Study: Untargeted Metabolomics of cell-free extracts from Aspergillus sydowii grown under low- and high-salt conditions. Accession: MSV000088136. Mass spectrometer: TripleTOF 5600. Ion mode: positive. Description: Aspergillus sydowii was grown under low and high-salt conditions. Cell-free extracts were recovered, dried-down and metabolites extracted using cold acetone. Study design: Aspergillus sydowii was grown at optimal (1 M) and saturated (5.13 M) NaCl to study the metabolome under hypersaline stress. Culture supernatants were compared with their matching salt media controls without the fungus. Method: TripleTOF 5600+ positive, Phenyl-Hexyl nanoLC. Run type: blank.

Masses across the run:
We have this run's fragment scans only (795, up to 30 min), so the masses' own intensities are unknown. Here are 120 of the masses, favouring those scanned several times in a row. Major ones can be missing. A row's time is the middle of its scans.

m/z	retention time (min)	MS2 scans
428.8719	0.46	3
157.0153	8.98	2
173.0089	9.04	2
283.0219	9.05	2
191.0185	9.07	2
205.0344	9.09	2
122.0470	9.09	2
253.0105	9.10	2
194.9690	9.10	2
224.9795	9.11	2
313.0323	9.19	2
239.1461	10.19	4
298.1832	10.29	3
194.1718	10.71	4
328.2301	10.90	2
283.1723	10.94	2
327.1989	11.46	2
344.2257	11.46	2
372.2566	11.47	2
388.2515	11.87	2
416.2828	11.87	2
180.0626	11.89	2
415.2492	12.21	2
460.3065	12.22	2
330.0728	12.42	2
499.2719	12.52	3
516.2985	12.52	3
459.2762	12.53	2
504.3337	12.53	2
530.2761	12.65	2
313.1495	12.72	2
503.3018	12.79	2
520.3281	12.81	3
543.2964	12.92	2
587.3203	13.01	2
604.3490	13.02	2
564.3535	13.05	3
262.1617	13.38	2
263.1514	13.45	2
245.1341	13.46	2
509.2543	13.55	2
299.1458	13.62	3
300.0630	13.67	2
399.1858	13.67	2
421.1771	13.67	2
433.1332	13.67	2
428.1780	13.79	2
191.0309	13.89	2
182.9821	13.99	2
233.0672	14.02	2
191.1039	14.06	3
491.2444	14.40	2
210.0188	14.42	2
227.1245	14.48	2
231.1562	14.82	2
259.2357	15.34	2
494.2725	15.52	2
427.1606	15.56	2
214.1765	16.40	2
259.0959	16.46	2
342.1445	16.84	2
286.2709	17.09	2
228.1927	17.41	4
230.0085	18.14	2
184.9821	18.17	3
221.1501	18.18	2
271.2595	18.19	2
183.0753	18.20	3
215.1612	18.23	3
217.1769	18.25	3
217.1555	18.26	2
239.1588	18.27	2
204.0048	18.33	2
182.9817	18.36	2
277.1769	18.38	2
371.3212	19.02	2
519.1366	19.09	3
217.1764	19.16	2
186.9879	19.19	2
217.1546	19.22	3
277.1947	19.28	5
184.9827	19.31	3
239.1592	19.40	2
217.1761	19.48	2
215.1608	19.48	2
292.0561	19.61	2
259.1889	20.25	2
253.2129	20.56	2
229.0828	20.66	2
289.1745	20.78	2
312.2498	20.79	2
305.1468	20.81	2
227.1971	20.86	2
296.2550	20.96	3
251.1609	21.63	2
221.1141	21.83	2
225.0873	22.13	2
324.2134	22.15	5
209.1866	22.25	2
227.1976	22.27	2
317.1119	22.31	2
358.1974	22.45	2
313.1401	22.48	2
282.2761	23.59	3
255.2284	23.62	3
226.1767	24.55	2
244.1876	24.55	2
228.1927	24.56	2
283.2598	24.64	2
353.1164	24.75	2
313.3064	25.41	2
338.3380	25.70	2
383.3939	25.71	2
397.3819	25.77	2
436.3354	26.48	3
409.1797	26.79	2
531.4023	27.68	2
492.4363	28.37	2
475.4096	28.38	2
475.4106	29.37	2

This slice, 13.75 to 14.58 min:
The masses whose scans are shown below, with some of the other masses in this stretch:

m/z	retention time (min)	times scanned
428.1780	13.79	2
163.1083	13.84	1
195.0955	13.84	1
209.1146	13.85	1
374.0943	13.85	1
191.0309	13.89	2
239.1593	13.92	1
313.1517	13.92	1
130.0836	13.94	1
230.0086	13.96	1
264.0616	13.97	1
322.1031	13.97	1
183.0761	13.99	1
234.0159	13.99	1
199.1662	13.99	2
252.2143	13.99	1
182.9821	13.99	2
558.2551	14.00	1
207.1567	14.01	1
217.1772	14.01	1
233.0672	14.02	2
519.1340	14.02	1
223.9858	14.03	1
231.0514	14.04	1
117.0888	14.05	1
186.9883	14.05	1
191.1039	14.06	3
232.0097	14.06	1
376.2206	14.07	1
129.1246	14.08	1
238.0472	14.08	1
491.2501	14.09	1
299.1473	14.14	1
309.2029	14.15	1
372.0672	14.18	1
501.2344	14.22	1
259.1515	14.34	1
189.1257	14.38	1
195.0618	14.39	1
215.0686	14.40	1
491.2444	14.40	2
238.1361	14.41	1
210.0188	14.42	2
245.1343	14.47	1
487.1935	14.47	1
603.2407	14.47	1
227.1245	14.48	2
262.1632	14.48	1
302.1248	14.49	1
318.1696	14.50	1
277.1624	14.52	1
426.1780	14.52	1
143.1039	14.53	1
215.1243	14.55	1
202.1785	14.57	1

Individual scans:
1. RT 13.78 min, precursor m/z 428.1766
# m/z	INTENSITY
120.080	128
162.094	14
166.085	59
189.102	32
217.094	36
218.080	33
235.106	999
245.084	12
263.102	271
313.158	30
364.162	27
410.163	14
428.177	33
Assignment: Unassigned.

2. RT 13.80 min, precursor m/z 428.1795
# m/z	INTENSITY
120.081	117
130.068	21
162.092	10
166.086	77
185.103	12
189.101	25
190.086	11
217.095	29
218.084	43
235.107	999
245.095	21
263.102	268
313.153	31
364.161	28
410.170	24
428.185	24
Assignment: Ion formula probably C22H26N3O6+. This scan alone may not settle the call. (p = 0.64).
Peak formulas, by exact mass: m/z 120.081 C8H10N+ | m/z 166.086 C9H12NO2+ | m/z 218.084 C12H12NO3+ | m/z 235.107 C12H15N2O3+ | m/z 263.102 C13H15N2O4+ | m/z 428.185 precursor
Chance of each structure for C22H25N3O6 [M+H]+: Asp-Phe-Phe, NC(CC(=O)O)C(=O)NC(Cc1ccccc1)C(=O)NC(Cc1ccccc1)C(=O)O (0.39) | not listed (0.61)

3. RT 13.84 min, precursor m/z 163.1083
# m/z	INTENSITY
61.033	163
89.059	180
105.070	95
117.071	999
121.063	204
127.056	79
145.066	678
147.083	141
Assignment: Neutral losses: C3H6 to 121.063. Small ions: 89.059 C4H9O2+. Possible markers: 89.059 (polyethylene glycol unit).

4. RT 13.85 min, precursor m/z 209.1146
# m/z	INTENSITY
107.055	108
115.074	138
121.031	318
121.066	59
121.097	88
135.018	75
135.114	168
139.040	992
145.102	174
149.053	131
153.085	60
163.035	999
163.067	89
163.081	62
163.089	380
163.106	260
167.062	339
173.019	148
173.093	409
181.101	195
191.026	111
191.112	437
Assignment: Neutral losses: 2 H2O to 173.093, C2H2O3 to 135.114.

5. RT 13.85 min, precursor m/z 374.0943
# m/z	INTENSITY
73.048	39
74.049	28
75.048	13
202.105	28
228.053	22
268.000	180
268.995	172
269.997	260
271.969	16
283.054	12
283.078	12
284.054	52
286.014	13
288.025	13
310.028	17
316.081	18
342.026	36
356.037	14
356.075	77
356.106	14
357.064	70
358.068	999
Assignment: Tentative formulas, best first: C15H18F2N3O4S+ 0.60. If right, neutral C15H17F2N3O4S, [M+H]+. If C15H18F2N3O4S+: assigned product ions: 358.068 C14H14F2N3O4S+, 269.997 C9H5FN3O4S+.

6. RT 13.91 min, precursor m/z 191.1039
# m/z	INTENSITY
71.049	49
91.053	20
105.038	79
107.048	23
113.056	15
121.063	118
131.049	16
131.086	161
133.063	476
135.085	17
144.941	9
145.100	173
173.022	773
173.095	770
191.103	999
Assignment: Neutral losses: H2O to 173.095, CH2O2 to 145.100.

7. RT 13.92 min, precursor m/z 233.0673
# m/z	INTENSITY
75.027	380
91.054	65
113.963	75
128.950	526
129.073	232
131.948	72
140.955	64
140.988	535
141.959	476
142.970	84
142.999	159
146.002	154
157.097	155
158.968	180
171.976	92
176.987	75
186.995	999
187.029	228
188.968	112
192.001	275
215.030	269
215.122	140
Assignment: Likely metal adduct ion. (p = 0.55)

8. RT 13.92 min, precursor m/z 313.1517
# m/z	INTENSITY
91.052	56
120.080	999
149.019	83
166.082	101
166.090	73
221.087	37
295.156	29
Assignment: [M+H]+ of C18H20N2O3: Phe-Phe, NC(Cc1ccccc1)C(=O)NC(Cc1ccccc1)C(=O)O, or an isomer much like it. (p = 0.93). Class: Carboxylic acids and derivatives.
Peak formulas, by exact mass: m/z 91.052 C2H7N2O2+ | m/z 120.080 C8H10N+

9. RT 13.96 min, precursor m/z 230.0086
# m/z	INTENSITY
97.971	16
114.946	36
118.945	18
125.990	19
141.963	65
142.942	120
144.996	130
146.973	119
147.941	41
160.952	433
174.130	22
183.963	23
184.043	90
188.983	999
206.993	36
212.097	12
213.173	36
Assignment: Likely inorganic or metal-containing ion. (p = 0.80)

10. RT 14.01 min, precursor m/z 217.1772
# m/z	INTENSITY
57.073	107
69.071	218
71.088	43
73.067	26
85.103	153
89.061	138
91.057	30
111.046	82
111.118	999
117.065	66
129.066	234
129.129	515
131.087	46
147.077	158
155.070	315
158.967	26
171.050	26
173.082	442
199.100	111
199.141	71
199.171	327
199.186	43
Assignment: Ion C12H25O3+, likely [M+H]+ of C12H24O3; structure open. (p = 0.95).
Peak formulas, by exact mass: m/z 69.071 C5H9+ | m/z 85.103 C6H13+ | m/z 111.118 C8H15+ | m/z 129.129 C8H17O+ loss of C4H8O2 | m/z 199.171 C12H23O2+ loss of H2O
Chance of each structure for C12H24O3 [M+H]+: CC(C)C(=O)OCC(C)(C)C(O)C(C)C (0.20) | 3-hydroxy-2,4,4-trimethylpentyl 2-methylpropanoate, CC(C)C(=O)OCC(C)C(O)C(C)(C)C (0.03) | Propanoic acid, 2-methyl-, 2-ethyl-3-hydroxyhexyl ester, CCCC(O)C(CC)COC(=O)C(C)C (0.03) | not listed (0.74)

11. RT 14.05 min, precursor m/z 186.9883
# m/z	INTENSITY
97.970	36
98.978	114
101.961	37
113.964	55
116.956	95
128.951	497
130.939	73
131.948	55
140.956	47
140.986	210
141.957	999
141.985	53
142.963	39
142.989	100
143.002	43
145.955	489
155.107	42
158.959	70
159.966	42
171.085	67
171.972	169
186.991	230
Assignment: Likely inorganic or metal-containing ion. (p = 0.80)

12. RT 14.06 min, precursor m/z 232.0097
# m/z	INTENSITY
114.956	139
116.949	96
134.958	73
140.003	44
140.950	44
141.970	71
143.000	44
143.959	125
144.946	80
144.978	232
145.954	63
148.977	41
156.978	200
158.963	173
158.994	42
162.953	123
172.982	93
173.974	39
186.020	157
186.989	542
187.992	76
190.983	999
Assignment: Tentative formulas, best first: C8H10NO3S2+ 0.52. If right, neutral C8H9NO3S2, [M+H]+. If C8H10NO3S2+: assigned product ions: 190.983 C6H7O3S2+, 186.989 C7H7O2S2+, 162.953 C4H3O3S2+, 158.994 C6H7OS2+, 156.978 C6H5OS2+, 144.978 C5H5OS2+, 143.959 C4H2NOS2+, 143.000 C6H7S2+, 134.958 C3H3O2S2+. Neutral losses: CH3NO to 186.989, C2H5NO2 to 156.978.

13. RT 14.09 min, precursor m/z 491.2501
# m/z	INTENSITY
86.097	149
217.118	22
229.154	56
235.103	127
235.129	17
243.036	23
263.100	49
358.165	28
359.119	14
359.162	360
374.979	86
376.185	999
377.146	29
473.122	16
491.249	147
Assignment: Ion C24H35N4O7+, likely [M+H]+ of C24H34N4O7; structure open. (p = 0.81).
Peak formulas, by exact mass: m/z 86.097 C5H12N+ | m/z 229.154 C11H21N2O3+ | m/z 235.103 C7H15N4O5+ | m/z 263.100 C8H15N4O6+ | m/z 359.162 C19H23N2O5+ | m/z 376.185 C19H26N3O5+ | m/z 491.249 precursor
Chance of each structure for C24H34N4O7 [M+H]+: CC(C)CC(NC(=O)C(Cc1ccccc1)NC(=O)C(N)CC(=O)O)C(=O)N1CCCC1C(=O)O (in silico) (0.07) | CCC(C)C(NC(=O)C(Cc1ccccc1)NC(=O)C(N)CC(=O)O)C(=O)N1CCCC1C(=O)O (in silico) (0.06) | not listed (0.87)

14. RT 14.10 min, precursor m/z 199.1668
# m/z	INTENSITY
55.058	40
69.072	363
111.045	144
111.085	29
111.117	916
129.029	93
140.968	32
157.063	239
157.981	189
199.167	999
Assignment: Ion formula probably C12H23O2+. This scan alone may not settle the call.

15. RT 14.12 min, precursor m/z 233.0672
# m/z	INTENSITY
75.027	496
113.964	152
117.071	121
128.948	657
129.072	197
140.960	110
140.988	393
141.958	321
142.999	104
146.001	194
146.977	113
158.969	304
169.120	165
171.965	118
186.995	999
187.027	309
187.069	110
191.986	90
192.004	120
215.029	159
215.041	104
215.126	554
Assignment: Likely metal adduct ion. (p = 0.55)

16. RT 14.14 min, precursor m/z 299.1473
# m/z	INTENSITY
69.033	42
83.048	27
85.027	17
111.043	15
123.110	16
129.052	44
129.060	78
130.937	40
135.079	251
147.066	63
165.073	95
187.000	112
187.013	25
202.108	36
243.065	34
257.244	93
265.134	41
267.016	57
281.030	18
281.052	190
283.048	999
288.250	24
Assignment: Ion formula probably C15H23O6+. This scan alone may not settle the call. Much of the strong signal is not assigned to this ion.

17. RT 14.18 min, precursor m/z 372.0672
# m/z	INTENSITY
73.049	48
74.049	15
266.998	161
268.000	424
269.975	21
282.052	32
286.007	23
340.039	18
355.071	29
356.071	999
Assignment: Not annotated.

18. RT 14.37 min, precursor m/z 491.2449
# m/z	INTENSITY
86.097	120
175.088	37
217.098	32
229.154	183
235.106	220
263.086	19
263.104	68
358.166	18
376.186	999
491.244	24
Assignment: Ion C24H35N4O7+, likely [M+H]+ of C24H34N4O7; structure open. (p = 0.84).
Peak formulas, by exact mass: m/z 86.097 C5H12N+ | m/z 229.154 C11H21N2O3+ | m/z 263.104 C13H15N2O4+ | m/z 376.186 C19H26N3O5+
Chance of each structure for C24H34N4O7 [M+H]+: CC(C)CC(NC(=O)C(Cc1ccccc1)NC(=O)C(N)CC(=O)O)C(=O)N1CCCC1C(=O)O (in silico) (0.07) | CCC(C)C(NC(=O)C(Cc1ccccc1)NC(=O)C(N)CC(=O)O)C(=O)N1CCCC1C(=O)O (in silico) (0.06) | not listed (0.87)

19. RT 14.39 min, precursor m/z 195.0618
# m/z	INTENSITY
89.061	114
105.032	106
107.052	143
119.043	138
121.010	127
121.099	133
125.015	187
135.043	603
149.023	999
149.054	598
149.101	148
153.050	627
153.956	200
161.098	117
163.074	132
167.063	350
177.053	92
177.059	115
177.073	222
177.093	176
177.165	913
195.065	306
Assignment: Neutral losses: C2H4O2 to 135.043. Small ions: 89.061 C4H9O2+.

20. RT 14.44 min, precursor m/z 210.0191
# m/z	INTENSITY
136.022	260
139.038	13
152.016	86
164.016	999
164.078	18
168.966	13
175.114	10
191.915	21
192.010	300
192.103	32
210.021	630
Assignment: Ion C9H8NO3S+, likely [M+H]+ of C9H7NO3S; structure open. (p = 0.97).
Peak formulas, by exact mass: m/z 136.022 C7H6NS+ loss of C2H2O3 | m/z 152.016 C7H6NOS+ loss of C2H2O2 | m/z 164.016 C8H6NOS+ loss of CH2O2 | m/z 192.010 C9H6NO2S+ loss of H2O | m/z 210.021 precursor
Chance of each structure for C9H7NO3S [M+H]+: 2-(2-oxo-1,3-benzothiazol-3-yl)acetic acid, O=C(O)Cn1c(=O)sc2ccccc21 (0.08) | 2-(2-thiophen-2-yl-1,3-oxazol-4-yl)acetic acid, O=C(O)Cc1coc(-c2cccs2)n1 (0.08) | not listed (0.84)

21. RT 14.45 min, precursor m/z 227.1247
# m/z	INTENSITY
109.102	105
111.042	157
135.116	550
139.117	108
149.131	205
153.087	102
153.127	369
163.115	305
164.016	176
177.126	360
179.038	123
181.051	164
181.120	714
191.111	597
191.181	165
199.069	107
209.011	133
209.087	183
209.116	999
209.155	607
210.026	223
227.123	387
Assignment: Ion formula probably C12H19O4+. Another ion of the same compound would help confirm this.

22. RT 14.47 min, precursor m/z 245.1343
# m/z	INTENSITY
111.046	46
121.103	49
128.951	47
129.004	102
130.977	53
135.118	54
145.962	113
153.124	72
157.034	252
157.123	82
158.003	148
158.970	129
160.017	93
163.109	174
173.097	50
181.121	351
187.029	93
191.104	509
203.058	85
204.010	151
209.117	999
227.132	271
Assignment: Neutral losses: 3 H2O to 191.104. Small ions: 135.118 C10H15+.

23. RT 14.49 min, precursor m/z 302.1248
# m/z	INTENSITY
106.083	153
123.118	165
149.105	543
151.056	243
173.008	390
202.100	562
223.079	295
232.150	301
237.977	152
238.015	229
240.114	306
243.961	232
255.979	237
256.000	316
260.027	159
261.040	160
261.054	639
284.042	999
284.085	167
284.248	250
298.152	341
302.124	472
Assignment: Small ions: 123.118 C9H15+.

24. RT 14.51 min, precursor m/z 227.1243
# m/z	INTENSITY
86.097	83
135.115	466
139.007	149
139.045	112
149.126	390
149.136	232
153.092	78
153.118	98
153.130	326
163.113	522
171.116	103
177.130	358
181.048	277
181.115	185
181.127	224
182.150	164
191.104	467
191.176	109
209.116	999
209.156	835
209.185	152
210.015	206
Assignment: Neutral losses: H2O to 209.116, 2 H2O to 191.104. Small ions: 153.130 C10H17O+, 86.097 C5H12N+.

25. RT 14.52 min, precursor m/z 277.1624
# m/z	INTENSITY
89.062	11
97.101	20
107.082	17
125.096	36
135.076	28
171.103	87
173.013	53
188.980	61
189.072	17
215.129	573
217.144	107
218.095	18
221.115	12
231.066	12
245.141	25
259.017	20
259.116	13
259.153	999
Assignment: Ion C13H25O6+, likely [M+H]+ of C13H24O6; structure open. (p = 0.96).
Peak formulas, by exact mass: m/z 171.103 C9H15O3+ | m/z 215.129 C11H19O4+ loss of C2H6O2 | m/z 217.144 C11H21O4+ loss of C2H4O2 | m/z 259.153 C13H23O5+ loss of H2O
Chance of each structure for C13H24O6 [M+H]+: bis(2-hydroxyethyl) nonanedioate, O=C(CCCCCCCC(=O)OCCO)OCCO (0.48) | 9-[2-(2-hydroxyethoxy)ethoxy]-9-oxononanoic acid, O=C(O)CCCCCCCC(=O)OCCOCCO (0.10) | not listed (0.42)

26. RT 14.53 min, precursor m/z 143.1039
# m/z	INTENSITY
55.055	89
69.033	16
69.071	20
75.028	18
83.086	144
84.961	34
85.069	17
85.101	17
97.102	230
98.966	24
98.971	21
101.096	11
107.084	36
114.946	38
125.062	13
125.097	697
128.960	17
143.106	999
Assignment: Unknown.

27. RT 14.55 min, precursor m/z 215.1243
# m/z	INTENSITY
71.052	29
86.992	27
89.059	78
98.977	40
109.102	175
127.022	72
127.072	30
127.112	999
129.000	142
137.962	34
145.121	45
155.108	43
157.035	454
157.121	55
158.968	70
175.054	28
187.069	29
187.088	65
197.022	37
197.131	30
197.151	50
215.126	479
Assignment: Small ions: 109.102 C8H13+, 89.059 C4H9O2+.

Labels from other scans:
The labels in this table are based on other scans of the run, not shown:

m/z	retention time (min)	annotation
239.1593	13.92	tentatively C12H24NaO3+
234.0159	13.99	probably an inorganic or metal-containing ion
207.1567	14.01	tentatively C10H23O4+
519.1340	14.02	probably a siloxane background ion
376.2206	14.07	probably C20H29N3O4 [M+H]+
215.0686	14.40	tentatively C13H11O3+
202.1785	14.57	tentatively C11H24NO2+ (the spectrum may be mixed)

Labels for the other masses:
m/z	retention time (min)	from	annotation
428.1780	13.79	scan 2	tentatively C22H26N3O6+
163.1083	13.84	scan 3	unknown
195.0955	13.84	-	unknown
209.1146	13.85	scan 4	unknown
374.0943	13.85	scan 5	unknown
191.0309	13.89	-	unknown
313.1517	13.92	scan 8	Phe-Phe or an isomer, C18H20N2O3 [M+H]+
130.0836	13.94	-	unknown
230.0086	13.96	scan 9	probably an inorganic or metal-containing ion
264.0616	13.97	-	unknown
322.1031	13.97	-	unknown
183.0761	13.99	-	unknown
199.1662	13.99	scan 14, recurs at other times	tentatively C12H23O2+ (perhaps background, or a peak's tail)
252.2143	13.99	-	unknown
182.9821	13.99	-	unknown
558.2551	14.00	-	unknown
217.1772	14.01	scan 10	probably C12H24O3 [M+H]+
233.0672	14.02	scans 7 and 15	probably a metal adduct ion
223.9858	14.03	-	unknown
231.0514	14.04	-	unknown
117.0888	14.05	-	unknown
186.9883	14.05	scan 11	probably an inorganic or metal-containing ion
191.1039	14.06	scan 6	unknown
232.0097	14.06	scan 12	unknown
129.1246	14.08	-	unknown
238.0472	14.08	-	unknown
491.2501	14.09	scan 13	probably C24H34N4O7 [M+H]+
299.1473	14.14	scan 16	tentatively C15H23O6+ (the spectrum may be mixed)
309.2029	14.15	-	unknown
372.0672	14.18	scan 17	unknown
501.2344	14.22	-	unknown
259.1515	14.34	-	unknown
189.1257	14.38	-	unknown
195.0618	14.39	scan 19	unknown
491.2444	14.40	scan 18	probably C24H34N4O7 [M+H]+
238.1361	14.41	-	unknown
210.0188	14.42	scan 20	probably C9H7NO3S [M+H]+
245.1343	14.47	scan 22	unknown
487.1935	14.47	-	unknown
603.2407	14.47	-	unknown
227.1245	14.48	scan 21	tentatively C12H19O4+
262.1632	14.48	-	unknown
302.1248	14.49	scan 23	unknown
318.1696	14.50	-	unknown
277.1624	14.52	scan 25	probably C13H24O6 [M+H]+
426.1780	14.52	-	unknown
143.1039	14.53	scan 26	unknown
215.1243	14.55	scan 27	unknown